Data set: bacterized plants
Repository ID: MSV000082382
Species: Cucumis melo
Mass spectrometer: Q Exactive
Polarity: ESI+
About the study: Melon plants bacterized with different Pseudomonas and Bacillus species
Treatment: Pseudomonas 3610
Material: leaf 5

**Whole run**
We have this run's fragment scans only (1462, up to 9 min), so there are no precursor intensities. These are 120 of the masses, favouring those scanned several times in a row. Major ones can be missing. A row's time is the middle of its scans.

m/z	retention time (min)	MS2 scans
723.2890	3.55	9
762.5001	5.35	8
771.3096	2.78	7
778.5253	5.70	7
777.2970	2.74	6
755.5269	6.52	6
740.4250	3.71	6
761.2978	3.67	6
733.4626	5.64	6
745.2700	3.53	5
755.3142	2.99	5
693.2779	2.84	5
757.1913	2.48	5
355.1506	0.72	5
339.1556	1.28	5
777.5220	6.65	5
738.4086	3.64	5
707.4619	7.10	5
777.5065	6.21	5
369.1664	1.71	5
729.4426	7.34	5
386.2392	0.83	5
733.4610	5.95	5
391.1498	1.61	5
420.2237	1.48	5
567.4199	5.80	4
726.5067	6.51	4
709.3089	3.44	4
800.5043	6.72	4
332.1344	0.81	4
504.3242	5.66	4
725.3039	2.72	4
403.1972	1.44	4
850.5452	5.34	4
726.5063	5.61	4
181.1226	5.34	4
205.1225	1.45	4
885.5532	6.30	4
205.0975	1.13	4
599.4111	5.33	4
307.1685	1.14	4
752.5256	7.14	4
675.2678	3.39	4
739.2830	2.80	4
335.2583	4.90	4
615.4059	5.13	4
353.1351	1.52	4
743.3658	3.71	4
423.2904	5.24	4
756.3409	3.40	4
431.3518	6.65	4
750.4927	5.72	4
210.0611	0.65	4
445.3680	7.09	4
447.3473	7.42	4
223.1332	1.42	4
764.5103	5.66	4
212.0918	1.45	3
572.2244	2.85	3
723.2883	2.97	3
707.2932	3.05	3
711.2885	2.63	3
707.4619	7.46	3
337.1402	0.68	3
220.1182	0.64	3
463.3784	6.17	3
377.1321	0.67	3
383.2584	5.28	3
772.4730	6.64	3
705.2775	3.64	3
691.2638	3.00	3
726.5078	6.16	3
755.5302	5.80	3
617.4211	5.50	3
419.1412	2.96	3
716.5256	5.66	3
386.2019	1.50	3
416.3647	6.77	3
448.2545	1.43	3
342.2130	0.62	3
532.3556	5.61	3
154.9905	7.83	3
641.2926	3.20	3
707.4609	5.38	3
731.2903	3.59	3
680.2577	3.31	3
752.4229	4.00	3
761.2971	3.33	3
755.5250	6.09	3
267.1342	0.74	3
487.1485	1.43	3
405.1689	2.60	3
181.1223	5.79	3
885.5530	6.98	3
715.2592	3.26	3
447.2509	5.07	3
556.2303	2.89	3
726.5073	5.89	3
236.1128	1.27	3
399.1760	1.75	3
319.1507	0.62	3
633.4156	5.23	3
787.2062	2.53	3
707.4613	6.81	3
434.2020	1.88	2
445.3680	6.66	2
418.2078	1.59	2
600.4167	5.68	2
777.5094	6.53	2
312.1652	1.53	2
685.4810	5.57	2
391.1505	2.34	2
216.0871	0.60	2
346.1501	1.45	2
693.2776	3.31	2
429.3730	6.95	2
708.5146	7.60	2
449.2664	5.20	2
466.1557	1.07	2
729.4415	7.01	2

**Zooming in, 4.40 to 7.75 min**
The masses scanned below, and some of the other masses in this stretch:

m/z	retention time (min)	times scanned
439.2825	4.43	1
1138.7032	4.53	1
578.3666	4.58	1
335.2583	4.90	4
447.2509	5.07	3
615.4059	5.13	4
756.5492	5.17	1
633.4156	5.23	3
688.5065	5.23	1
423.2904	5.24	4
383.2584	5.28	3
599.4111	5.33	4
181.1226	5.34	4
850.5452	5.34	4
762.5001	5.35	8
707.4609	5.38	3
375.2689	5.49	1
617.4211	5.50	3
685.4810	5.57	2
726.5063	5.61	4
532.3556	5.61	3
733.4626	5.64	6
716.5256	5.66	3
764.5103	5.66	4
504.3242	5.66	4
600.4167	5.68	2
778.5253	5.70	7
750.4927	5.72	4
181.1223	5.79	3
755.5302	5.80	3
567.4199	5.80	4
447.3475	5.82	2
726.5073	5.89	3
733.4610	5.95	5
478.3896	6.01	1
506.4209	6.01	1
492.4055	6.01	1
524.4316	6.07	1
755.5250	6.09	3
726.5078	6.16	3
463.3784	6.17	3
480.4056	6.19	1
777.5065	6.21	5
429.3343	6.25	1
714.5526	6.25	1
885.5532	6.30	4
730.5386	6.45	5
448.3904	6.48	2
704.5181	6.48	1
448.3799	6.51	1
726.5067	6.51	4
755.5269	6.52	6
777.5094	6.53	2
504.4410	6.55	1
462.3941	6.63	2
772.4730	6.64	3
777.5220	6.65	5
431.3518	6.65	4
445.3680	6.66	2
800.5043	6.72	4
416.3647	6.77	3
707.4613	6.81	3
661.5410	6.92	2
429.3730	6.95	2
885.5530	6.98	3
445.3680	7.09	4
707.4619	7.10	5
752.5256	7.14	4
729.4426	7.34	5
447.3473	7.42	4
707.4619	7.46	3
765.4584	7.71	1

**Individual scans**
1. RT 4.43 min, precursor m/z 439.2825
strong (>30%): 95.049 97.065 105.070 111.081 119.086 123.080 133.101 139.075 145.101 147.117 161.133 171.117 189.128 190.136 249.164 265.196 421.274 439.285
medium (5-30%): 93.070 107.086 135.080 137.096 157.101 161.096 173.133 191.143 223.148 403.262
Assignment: Losses from the precursor: 2 H2O to 403.262. Candidate ion formulas, none certain: C21H44O7P+ 0.79; C26H40NaO4+ 0.15. If right, neutral C21H43O7P, [M+H]+. Under C21H44O7P+: assigned product ions: 403.262 C21H40O5P+, 223.148 C17H19+, 191.143 C13H19O+, 189.128 C13H17O+, 173.133 C13H17+, 171.117 C13H15+, 161.133 C12H17+, 161.096 C11H13O+, 157.101 C12H13+, 147.117 C11H15+, 145.101 C11H13+, 139.075 C8H11O2+, 137.096 C9H13O+, 135.080 C9H11O+, 133.101 C10H13+, 123.080 C8H11O+, 119.086 C9H11+, 111.081 C7H11O+, 107.086 C8H11+, 105.070 C8H9+, 97.065 C6H9O+, 95.049 C6H7O+, 93.070 C7H9+.

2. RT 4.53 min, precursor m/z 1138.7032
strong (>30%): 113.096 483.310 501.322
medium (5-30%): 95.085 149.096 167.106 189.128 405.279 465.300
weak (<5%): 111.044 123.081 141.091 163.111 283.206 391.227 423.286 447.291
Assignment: [2M+NH4]+ of C32H48O8; best candidate, uncertain: Dihydrocucurbitacin b, CC(=O)OC(C)(C)CCC(=O)C(C)(O)C1C(O)CC2(C)C3CC=C4C(CC(O)C(=O)C4(C)C)C3(C)C(=O)CC12C. Confidence 0.67. Likely class: Steroids and steroid derivatives. This ion alone may not settle the call.
Peak formulas, by exact mass:
  501.322 = C30H45O6+
  483.310 = C30H43O5+
  465.300 = C30H41O4+
  405.279 = C28H37O2+
  189.128 = C13H17O+
  167.106 = C10H15O2+
  163.111 = C11H15O+
  149.096 = C10H13O+
  141.091 = C8H13O2+
  123.081 = C8H11O+
  113.096 = C7H13O+
  111.044 = C6H7O2+
  95.085 = C7H11+

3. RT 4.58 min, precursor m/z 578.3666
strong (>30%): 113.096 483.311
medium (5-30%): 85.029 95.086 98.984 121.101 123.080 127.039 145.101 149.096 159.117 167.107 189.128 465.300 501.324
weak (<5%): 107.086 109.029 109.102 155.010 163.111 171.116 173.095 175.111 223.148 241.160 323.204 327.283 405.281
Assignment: Elutes with scan 2, and the two masses fit one molecule, C32H48O8, as [2M+NH4]+ there and [M+NH4]+ here. [M+NH4]+ of C32H48O8, probably Dihydrocucurbitacin b, CC(=O)OC(C)(C)CCC(=O)C(C)(O)C1C(O)CC2(C)C3CC=C4C(CC(O)C(=O)C4(C)C)C3(C)C(=O)CC12C. Confidence 0.74. Likely class: Steroids and steroid derivatives.
Ranked candidates for C32H48O8 [M+NH4]+:
  Dihydrocucurbitacin b, CC(=O)OC(C)(C)CCC(=O)C(C)(O)C1C(O)CC2(C)C3CC=C4C(CC(O)C(=O)C4(C)C)C3(C)C(=O)CC12C 0.74
  CC(=O)OC(C)(C)CCC(=O)C(C)(O)C1C(O)CC2(C)C3C=CC45OCC3(C(=O)CC12C)C4CCC(O)C5(C)C 0.09
  other 0.17
Peak formulas, by exact mass:
  483.311 = C30H43O5+
  465.300 = C30H41O4+
  223.148 = C17H19+
  189.128 = C13H17O+
  175.111 = C12H15O+
  173.095 = C12H13O+
  167.107 = C10H15O2+
  163.111 = C11H15O+
  159.117 = C12H15+
  149.096 = C10H13O+
  145.101 = C11H13+
  127.039 = C6H7O3+
  123.080 = C8H11O+
  121.101 = C9H13+
  113.096 = C7H13O+
  109.102 = C8H13+
  109.029 = C6H5O2+
  107.086 = C8H11+
  95.086 = C7H11+
  85.029 = C4H5O2+

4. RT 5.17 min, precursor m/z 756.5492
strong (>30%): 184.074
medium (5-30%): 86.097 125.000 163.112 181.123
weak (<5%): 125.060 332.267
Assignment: Low-mass fragments fit 163.112 C11H15O+, 86.097 C5H12N+.

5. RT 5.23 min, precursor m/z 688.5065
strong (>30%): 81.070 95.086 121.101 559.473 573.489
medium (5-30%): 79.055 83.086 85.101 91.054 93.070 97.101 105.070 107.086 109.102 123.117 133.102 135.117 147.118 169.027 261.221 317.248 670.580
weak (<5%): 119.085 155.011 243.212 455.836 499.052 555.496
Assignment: Low-mass fragments fit 135.117 C10H15+, 133.102 C10H13+, 123.117 C9H15+, 121.101 C9H13+, 109.102 C8H13+, 107.086 C8H11+, 105.070 C8H9+, 97.101 C7H13+, 95.086 C7H11+, 93.070 C7H9+, 91.054 C7H7+, 85.101 C6H13+, 83.086 C6H11+, 81.070 C6H9+, 79.055 C6H7+. Candidate ion formulas, none certain: C41H71NO5P+ 0.30.

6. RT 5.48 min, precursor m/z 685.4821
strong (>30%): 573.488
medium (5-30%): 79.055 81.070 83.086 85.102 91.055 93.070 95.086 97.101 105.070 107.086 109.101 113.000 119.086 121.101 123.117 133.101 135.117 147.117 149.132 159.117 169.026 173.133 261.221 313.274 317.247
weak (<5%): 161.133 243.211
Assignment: Ion C38H70O8P+, likely [M+H]+ of C38H69O8P; structure open. Confidence 1.00. Likely class: Glycerophospholipids.
Peak formulas, by exact mass:
  573.488 = C37H65O4+
  317.247 = C21H33O2+
  313.274 = C19H37O3+
  261.221 = C18H29O+
  173.133 = C13H17+
  169.026 = C4H10O5P+
  159.117 = C12H15+
  149.132 = C11H17+
  147.117 = C11H15+
  135.117 = C10H15+
  133.101 = C10H13+
  123.117 = C9H15+
  121.101 = C9H13+
  119.086 = C9H11+
  113.000 = CH6O4P+
  109.101 = C8H13+
  107.086 = C8H11+
  105.070 = C8H9+
  97.101 = C7H13+
  95.086 = C7H11+
  93.070 = C7H9+
  91.055 = C7H7+
  85.102 = C6H13+
  83.086 = C6H11+
  81.070 = C6H9+
  79.055 = C6H7+

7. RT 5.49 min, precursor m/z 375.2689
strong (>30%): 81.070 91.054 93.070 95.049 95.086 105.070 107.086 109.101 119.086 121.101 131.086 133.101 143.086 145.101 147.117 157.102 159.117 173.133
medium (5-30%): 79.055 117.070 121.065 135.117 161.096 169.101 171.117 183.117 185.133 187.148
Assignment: Best ion formula, uncertain: C27H35O+. Confidence 0.74.
Peak formulas, by exact mass:
  187.148 = C14H19+
  185.133 = C14H17+
  183.117 = C14H15+
  173.133 = C13H17+
  171.117 = C13H15+
  169.101 = C13H13+
  161.096 = C11H13O+
  159.117 = C12H15+
  157.102 = C12H13+
  147.117 = C11H15+
  145.101 = C11H13+
  143.086 = C11H11+
  135.117 = C10H15+
  133.101 = C10H13+
  131.086 = C10H11+
  121.101 = C9H13+
  121.065 = C8H9O+
  119.086 = C9H11+
  117.070 = C9H9+
  109.101 = C8H13+
  107.086 = C8H11+
  105.070 = C8H9+
  95.086 = C7H11+
  95.049 = C6H7O+
  93.070 = C7H9+
  91.054 = C7H7+
  81.070 = C6H9+
  79.055 = C6H7+

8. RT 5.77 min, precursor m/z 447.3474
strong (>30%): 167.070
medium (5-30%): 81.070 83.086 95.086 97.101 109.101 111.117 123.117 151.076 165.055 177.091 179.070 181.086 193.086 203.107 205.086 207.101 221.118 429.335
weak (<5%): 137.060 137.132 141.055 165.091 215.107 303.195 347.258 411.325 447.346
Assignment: Best ion formula, uncertain: C28H47O4+. Confidence 0.78.
Peak formulas, by exact mass:
  447.346 = C28H47O4+ precursor
  221.118 = C13H17O3+
  205.086 = C12H13O3+
  203.107 = C13H15O2+
  193.086 = C11H13O3+
  181.086 = C10H13O3+
  179.070 = C10H11O3+
  177.091 = C11H13O2+
  167.070 = C9H11O3+
  165.055 = C9H9O3+
  151.076 = C9H11O2+
  123.117 = C9H15+
  111.117 = C8H15+
  109.101 = C8H13+
  97.101 = C7H13+
  95.086 = C7H11+
  83.086 = C6H11+
  81.070 = C6H9+

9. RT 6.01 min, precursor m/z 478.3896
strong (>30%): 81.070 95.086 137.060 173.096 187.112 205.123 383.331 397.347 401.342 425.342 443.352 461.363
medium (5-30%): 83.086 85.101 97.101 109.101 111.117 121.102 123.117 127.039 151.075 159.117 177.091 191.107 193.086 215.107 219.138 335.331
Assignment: Composition C29H52NO4+; not identified further. Confidence 0.98.
Peak formulas, by exact mass:
  461.363 = C29H49O4+ (loss of NH3)
  443.352 = C29H47O3+ (loss of H2O + NH3)
  425.342 = C29H45O2+ (loss of 2 H2O + NH3)
  401.342 = C27H45O2+ (loss of C2H7NO2)
  397.347 = C28H45O+
  383.331 = C27H43O+
  335.331 = C23H43O+
  219.138 = C14H19O2+
  215.107 = C14H15O2+
  205.123 = C13H17O2+
  193.086 = C11H13O3+
  191.107 = C12H15O2+
  187.112 = C13H15O+
  177.091 = C11H13O2+
  173.096 = C12H13O+
  159.117 = C12H15+
  151.075 = C9H11O2+
  137.060 = C8H9O2+
  127.039 = C6H7O3+
  123.117 = C9H15+
  121.102 = C9H13+
  111.117 = C8H15+
  109.101 = C8H13+
  97.101 = C7H13+
  95.086 = C7H11+
  85.101 = C6H13+
  83.086 = C6H11+
  81.070 = C6H9+

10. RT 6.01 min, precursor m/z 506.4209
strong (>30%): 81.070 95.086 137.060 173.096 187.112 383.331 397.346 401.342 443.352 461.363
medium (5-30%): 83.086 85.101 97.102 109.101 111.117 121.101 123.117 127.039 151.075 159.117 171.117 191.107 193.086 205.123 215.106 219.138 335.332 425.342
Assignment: Composition C31H56NO4+; not identified further. Confidence 0.93.
Peak formulas, by exact mass:
  461.363 = C29H49O4+ (loss of C2H7N)
  443.352 = C29H47O3+
  425.342 = C29H45O2+
  401.342 = C27H45O2+
  397.346 = C28H45O+
  335.332 = C23H43O+
  219.138 = C14H19O2+
  205.123 = C13H17O2+
  193.086 = C11H13O3+
  191.107 = C12H15O2+
  187.112 = C13H15O+
  173.096 = C12H13O+
  171.117 = C13H15+
  159.117 = C12H15+
  151.075 = C9H11O2+
  137.060 = C8H9O2+
  127.039 = C6H7O3+
  123.117 = C9H15+
  121.101 = C9H13+
  111.117 = C8H15+
  109.101 = C8H13+
  97.102 = C7H13+
  95.086 = C7H11+
  85.101 = C6H13+
  83.086 = C6H11+
  81.070 = C6H9+

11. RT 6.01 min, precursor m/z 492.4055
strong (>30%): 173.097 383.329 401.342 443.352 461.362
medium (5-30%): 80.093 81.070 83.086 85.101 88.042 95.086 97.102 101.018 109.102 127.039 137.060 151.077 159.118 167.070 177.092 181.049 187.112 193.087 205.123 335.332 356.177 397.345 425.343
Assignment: Ion C30H54NO4+, likely [M+NH4]+ of C30H50O4; structure open. Confidence 0.87.
Peak formulas, by exact mass:
  461.362 = C29H49O4+ (loss of CH5N)
  443.352 = C29H47O3+
  425.343 = C29H45O2+
  401.342 = C27H45O2+ (loss of C3H9NO2)
  335.332 = C23H43O+
  205.123 = C13H17O2+
  193.087 = C11H13O3+
  187.112 = C13H15O+
  181.049 = C9H9O4+
  177.092 = C11H13O2+
  173.097 = C12H13O+
  167.070 = C9H11O3+
  159.118 = C12H15+
  137.060 = C8H9O2+
  127.039 = C6H7O3+
  109.102 = C8H13+
  97.102 = C7H13+
  95.086 = C7H11+
  85.101 = C6H13+
  83.086 = C6H11+
  81.070 = C6H9+

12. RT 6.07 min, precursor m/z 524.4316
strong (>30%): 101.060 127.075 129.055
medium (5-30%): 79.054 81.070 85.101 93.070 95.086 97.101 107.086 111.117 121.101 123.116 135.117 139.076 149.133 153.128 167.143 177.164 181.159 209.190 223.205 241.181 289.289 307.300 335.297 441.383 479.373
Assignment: Best ion formula, uncertain: C31H58NO5+. Confidence 0.59.
Peak formulas, by exact mass:
  479.373 = C29H51O5+ (loss of C2H7N)
  307.300 = C21H39O+
  289.289 = C21H37+
  223.205 = C15H27O+
  209.190 = C14H25O+
  181.159 = C12H21O+
  177.164 = C13H21+
  167.143 = C11H19O+
  153.128 = C10H17O+
  149.133 = C11H17+
  139.076 = C8H11O2+
  135.117 = C10H15+
  129.055 = C6H9O3+
  127.075 = C7H11O2+
  123.116 = C9H15+
  121.101 = C9H13+
  111.117 = C8H15+
  107.086 = C8H11+
  101.060 = C5H9O2+
  97.101 = C7H13+
  95.086 = C7H11+
  93.070 = C7H9+
  85.101 = C6H13+
  81.070 = C6H9+
  79.054 = C6H7+

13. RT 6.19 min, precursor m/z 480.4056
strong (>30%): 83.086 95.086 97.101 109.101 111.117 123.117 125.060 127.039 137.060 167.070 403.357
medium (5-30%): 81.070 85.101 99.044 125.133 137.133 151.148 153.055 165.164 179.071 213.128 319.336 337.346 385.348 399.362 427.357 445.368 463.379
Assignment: Composition C29H54NO4+; not identified further. Confidence 0.99.
Peak formulas, by exact mass:
  463.379 = C29H51O4+ (loss of NH3)
  445.368 = C29H49O3+ (loss of H2O + NH3)
  427.357 = C29H47O2+ (loss of 2 H2O + NH3)
  403.357 = C27H47O2+ (loss of C2H7NO2)
  399.362 = C28H47O+
  385.348 = C27H45O+
  337.346 = C23H45O+
  319.336 = C23H43+
  213.128 = C15H17O+
  179.071 = C10H11O3+
  167.070 = C9H11O3+
  165.164 = C12H21+
  153.055 = C8H9O3+
  151.148 = C11H19+
  137.133 = C10H17+
  137.060 = C8H9O2+
  127.039 = C6H7O3+
  125.133 = C9H17+
  125.060 = C7H9O2+
  123.117 = C9H15+
  111.117 = C8H15+
  109.101 = C8H13+
  99.044 = C5H7O2+
  97.101 = C7H13+
  95.086 = C7H11+
  85.101 = C6H13+
  83.086 = C6H11+
  81.070 = C6H9+

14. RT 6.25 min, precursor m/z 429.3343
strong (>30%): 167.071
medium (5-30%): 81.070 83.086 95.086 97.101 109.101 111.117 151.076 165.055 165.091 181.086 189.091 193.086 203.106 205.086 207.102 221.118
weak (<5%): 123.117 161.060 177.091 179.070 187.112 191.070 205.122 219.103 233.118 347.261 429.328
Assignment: Composition C26H46NaO3+; not identified further. This ion alone may not settle the call. Confidence 0.95.
Peak formulas, by exact mass:
  205.122 = C13H17O2+
  181.086 = C10H13O3+
  167.071 = C9H11O3+
  165.091 = C10H13O2+
  151.076 = C9H11O2+
  123.117 = C9H15+
  111.117 = C8H15+
  109.101 = C8H13+
  97.101 = C7H13+
  95.086 = C7H11+
  83.086 = C6H11+
  81.070 = C6H9+

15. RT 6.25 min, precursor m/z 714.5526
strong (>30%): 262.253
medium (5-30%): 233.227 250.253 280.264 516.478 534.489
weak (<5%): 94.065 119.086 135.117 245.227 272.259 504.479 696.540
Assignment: Tentatively the lipid HexCer 34:2;O3 (C40H75NO9, [M+H]+). Confidence 0.51.
Peak formulas, by exact mass:
  696.540 = C40H74NO8+ (loss of H2O)
  534.489 = C34H64NO3+
  516.478 = C34H62NO2+
  280.264 = C18H34NO+
  262.253 = C18H32N+
  250.253 = C17H32N+
  245.227 = C18H29+
  233.227 = C17H29+

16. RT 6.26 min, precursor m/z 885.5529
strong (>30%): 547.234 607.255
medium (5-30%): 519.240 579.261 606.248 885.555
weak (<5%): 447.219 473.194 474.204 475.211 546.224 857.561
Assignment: Tentatively Pheophytin-b, C=Cc1c(C)c2cc3nc(c4c5[nH]c(cc6nc(cc1[nH]2)C(C=O)=C6CC)c(C)c5C(=O)C4C(=O)OC)C(CCC(=O)OCC=C(C)CCCC(C)CCCC(C)CCCC(C)C)C3C or a related isomer (C55H72N4O6, [M+H]+). Confidence 0.67. Likely class: Tetrapyrroles and derivatives.
Peak formulas, by exact mass:
  885.555 = C55H73N4O6+ precursor
  857.561 = C54H73N4O5+ (loss of CO)
  607.255 = C35H35N4O6+
  606.248 = C35H34N4O6+•
  579.261 = C34H35N4O5+
  547.234 = C33H31N4O4+
  519.240 = C32H31N4O3+
  475.211 = C29H31O6+

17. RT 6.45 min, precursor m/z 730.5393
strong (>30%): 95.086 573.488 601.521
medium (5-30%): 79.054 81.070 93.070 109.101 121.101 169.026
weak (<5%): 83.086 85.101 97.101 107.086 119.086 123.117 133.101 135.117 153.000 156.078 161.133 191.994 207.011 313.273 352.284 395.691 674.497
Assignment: Best ion formula, uncertain: C40H77NO8P+. Confidence 0.55.
Peak formulas, by exact mass:
  601.521 = C39H69O4+
  573.488 = C37H65O4+
  313.273 = C19H37O3+
  169.026 = C4H10O5P+
  135.117 = C10H15+
  121.101 = C9H13+
  109.101 = C8H13+
  97.101 = C7H13+
  95.086 = C7H11+
  93.070 = C7H9+
  81.070 = C6H9+
  79.054 = C6H7+

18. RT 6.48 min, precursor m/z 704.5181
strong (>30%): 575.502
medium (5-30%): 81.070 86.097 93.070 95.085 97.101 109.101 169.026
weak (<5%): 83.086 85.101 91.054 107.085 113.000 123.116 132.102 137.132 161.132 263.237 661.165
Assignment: Low-mass fragments fit 109.101 C8H13+, 97.101 C7H13+, 95.085 C7H11+, 93.070 C7H9+, 86.097 C5H12N+, 81.070 C6H9+.

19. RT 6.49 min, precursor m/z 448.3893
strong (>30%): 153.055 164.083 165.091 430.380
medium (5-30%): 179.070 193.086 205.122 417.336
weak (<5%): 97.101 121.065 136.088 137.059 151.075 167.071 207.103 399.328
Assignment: Low-mass fragments fit 165.091 C10H13O2+, 153.055 C8H9O3+.

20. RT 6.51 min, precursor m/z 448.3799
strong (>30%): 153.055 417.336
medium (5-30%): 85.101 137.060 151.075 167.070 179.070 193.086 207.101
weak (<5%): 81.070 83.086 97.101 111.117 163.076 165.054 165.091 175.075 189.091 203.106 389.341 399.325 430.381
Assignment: Low-mass fragments fit 167.070 C9H11O3+, 153.055 C8H9O3+, 137.060 C8H9O2+, 85.101 C6H13+.

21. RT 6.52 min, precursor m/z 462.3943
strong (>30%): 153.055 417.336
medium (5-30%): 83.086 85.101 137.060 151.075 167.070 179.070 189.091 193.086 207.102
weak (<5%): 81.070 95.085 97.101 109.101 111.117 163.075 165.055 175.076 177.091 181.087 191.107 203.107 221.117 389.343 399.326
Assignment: Losses from the precursor: C2H7N to 417.336. Low-mass fragments fit 153.055 C8H9O3+, 151.075 C9H11O2+, 137.060 C8H9O2+, 85.101 C6H13+, 83.086 C6H11+.

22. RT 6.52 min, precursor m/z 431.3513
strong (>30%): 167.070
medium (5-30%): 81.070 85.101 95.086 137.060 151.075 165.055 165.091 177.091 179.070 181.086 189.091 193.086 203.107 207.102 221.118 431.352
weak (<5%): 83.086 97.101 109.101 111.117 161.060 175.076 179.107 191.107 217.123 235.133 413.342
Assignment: Ion C28H47O3+, likely [M+H]+ of C28H46O3; structure open. Confidence 0.75. Likely class: Prenol lipids.
Ranked candidates for C28H46O3 [M+H]+:
  CC(=CCC1=C(O)C(C)=C(C)C(=O)C1=O)CCCC(C)CCCC(C)CCCC(C)C 0.25
  CC1=C(C)C2=C(CCC(C)(CCCC(C)CCCC(C)CCCC(C)C)O2)C(=O)C1=O 0.19
  2-hexadecyl-2,7,8-trimethyl-3,4-dihydrochromene-5,6-dione, CCCCCCCCCCCCCCCCC1(C)CCC2=C(O1)C(C)=C(C)C(=O)C2=O 0.03
  other 0.53
Peak formulas, by exact mass:
  431.352 = C28H47O3+ precursor
  221.118 = C13H17O3+
  217.123 = C14H17O2+
  207.102 = C12H15O3+
  203.107 = C13H15O2+
  193.086 = C11H13O3+
  189.091 = C12H13O2+
  181.086 = C10H13O3+
  179.070 = C10H11O3+
  177.091 = C11H13O2+
  175.076 = C11H11O2+
  167.070 = C9H11O3+
  165.091 = C10H13O2+
  165.055 = C9H9O3+
  151.075 = C9H11O2+
  137.060 = C8H9O2+
  97.101 = C7H13+
  95.086 = C7H11+
  85.101 = C6H13+
  83.086 = C6H11+
  81.070 = C6H9+

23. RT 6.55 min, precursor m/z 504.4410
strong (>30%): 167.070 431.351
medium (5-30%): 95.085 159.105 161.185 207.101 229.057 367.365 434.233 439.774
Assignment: Best ion formula, uncertain: C32H58NO3+.

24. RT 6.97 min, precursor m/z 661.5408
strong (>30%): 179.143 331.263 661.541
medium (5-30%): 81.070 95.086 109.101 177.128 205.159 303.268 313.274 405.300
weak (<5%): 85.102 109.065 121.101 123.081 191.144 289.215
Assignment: Best formula C41H72O6 as [M+H]+; not identified further.
Peak formulas, by exact mass:
  661.541 = C41H73O6+ precursor
  405.300 = C25H41O4+
  331.263 = C22H35O2+
  313.274 = C19H37O3+
  303.268 = C21H35O+
  205.159 = C14H21O+
  179.143 = C12H19O+
  177.128 = C12H17O+
  109.101 = C8H13+
  95.086 = C7H11+
  81.070 = C6H9+

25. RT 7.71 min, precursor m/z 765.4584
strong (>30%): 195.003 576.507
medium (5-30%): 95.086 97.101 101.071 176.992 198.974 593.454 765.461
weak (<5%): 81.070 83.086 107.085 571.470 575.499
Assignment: Low-mass fragments fit 101.071 C4H9N2O+, 97.101 C7H13+, 95.086 C7H11+.

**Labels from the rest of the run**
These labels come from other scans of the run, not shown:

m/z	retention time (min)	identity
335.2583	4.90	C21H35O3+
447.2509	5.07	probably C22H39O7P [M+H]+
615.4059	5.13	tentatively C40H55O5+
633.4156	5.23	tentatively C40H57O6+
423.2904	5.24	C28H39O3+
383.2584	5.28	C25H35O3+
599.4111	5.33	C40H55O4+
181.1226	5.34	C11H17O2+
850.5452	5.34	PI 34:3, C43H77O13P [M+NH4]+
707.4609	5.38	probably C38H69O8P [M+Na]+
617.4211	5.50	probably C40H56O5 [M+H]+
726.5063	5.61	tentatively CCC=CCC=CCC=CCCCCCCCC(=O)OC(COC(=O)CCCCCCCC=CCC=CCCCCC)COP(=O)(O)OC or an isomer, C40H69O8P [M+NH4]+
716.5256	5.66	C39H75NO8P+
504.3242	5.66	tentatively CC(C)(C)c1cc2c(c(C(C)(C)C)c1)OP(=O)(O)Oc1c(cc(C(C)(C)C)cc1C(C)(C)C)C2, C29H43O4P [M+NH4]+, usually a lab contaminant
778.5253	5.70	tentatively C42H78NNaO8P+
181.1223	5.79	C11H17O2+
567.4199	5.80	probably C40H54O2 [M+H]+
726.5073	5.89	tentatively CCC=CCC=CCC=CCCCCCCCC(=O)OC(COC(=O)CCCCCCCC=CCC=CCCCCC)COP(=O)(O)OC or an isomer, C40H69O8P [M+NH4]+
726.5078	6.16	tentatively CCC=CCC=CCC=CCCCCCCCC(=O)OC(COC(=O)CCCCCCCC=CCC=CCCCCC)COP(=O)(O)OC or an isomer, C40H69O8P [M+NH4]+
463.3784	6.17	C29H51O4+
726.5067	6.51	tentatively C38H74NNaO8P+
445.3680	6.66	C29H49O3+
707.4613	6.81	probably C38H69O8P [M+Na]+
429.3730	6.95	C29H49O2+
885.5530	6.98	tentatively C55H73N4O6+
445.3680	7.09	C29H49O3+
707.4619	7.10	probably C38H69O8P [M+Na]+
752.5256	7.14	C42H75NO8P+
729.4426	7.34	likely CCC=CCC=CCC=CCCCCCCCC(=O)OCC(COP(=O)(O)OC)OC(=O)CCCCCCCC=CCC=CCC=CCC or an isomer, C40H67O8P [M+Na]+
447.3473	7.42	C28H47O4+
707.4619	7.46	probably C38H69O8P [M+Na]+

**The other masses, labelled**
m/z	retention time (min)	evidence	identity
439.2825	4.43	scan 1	not assigned
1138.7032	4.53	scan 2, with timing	probably [2M+NH4]+ of the molecule that gives 578.3666 (likely Dihydrocucurbitacin b)
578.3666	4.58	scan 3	likely Dihydrocucurbitacin b, C32H48O8 [M+NH4]+
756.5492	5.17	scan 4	not assigned
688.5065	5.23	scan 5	not assigned
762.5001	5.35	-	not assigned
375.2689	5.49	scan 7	tentatively C27H35O+
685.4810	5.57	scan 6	probably C38H69O8P [M+H]+
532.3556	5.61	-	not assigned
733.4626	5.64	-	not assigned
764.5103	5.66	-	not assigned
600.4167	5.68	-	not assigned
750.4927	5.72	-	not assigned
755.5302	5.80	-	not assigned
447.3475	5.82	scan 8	tentatively C28H47O4+
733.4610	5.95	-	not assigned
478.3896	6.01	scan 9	C29H52NO4+
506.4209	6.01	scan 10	C31H56NO4+
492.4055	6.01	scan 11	probably C30H50O4 [M+NH4]+
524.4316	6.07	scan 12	tentatively C31H58NO5+
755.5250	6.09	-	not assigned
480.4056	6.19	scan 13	C29H54NO4+
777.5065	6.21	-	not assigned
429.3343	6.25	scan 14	probably C26H46NaO3+
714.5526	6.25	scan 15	tentatively HexCer 34:2;O3, C40H75NO9 [M+H]+
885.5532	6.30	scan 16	tentatively Pheophytin-b or an isomer, C55H72N4O6 [M+H]+
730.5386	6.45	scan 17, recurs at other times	tentatively C40H77NO8P+ (perhaps background, or a peak's tail)
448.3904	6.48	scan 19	not assigned
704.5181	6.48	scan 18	not assigned
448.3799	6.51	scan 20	not assigned
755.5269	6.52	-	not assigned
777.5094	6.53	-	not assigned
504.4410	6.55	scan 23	tentatively C32H58NO3+
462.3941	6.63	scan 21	not assigned
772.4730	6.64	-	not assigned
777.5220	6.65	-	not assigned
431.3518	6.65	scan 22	probably C28H46O3 [M+H]+
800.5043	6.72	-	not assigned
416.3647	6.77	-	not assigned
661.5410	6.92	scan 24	probably C41H72O6 [M+H]+
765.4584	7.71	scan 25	not assigned

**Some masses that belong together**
- At 4.58 min, 2 masses probably come from one molecule, likely Dihydrocucurbitacin b (C32H48O8): 578.3666 [M+NH4]+ and 1138.7032 [2M+NH4]+.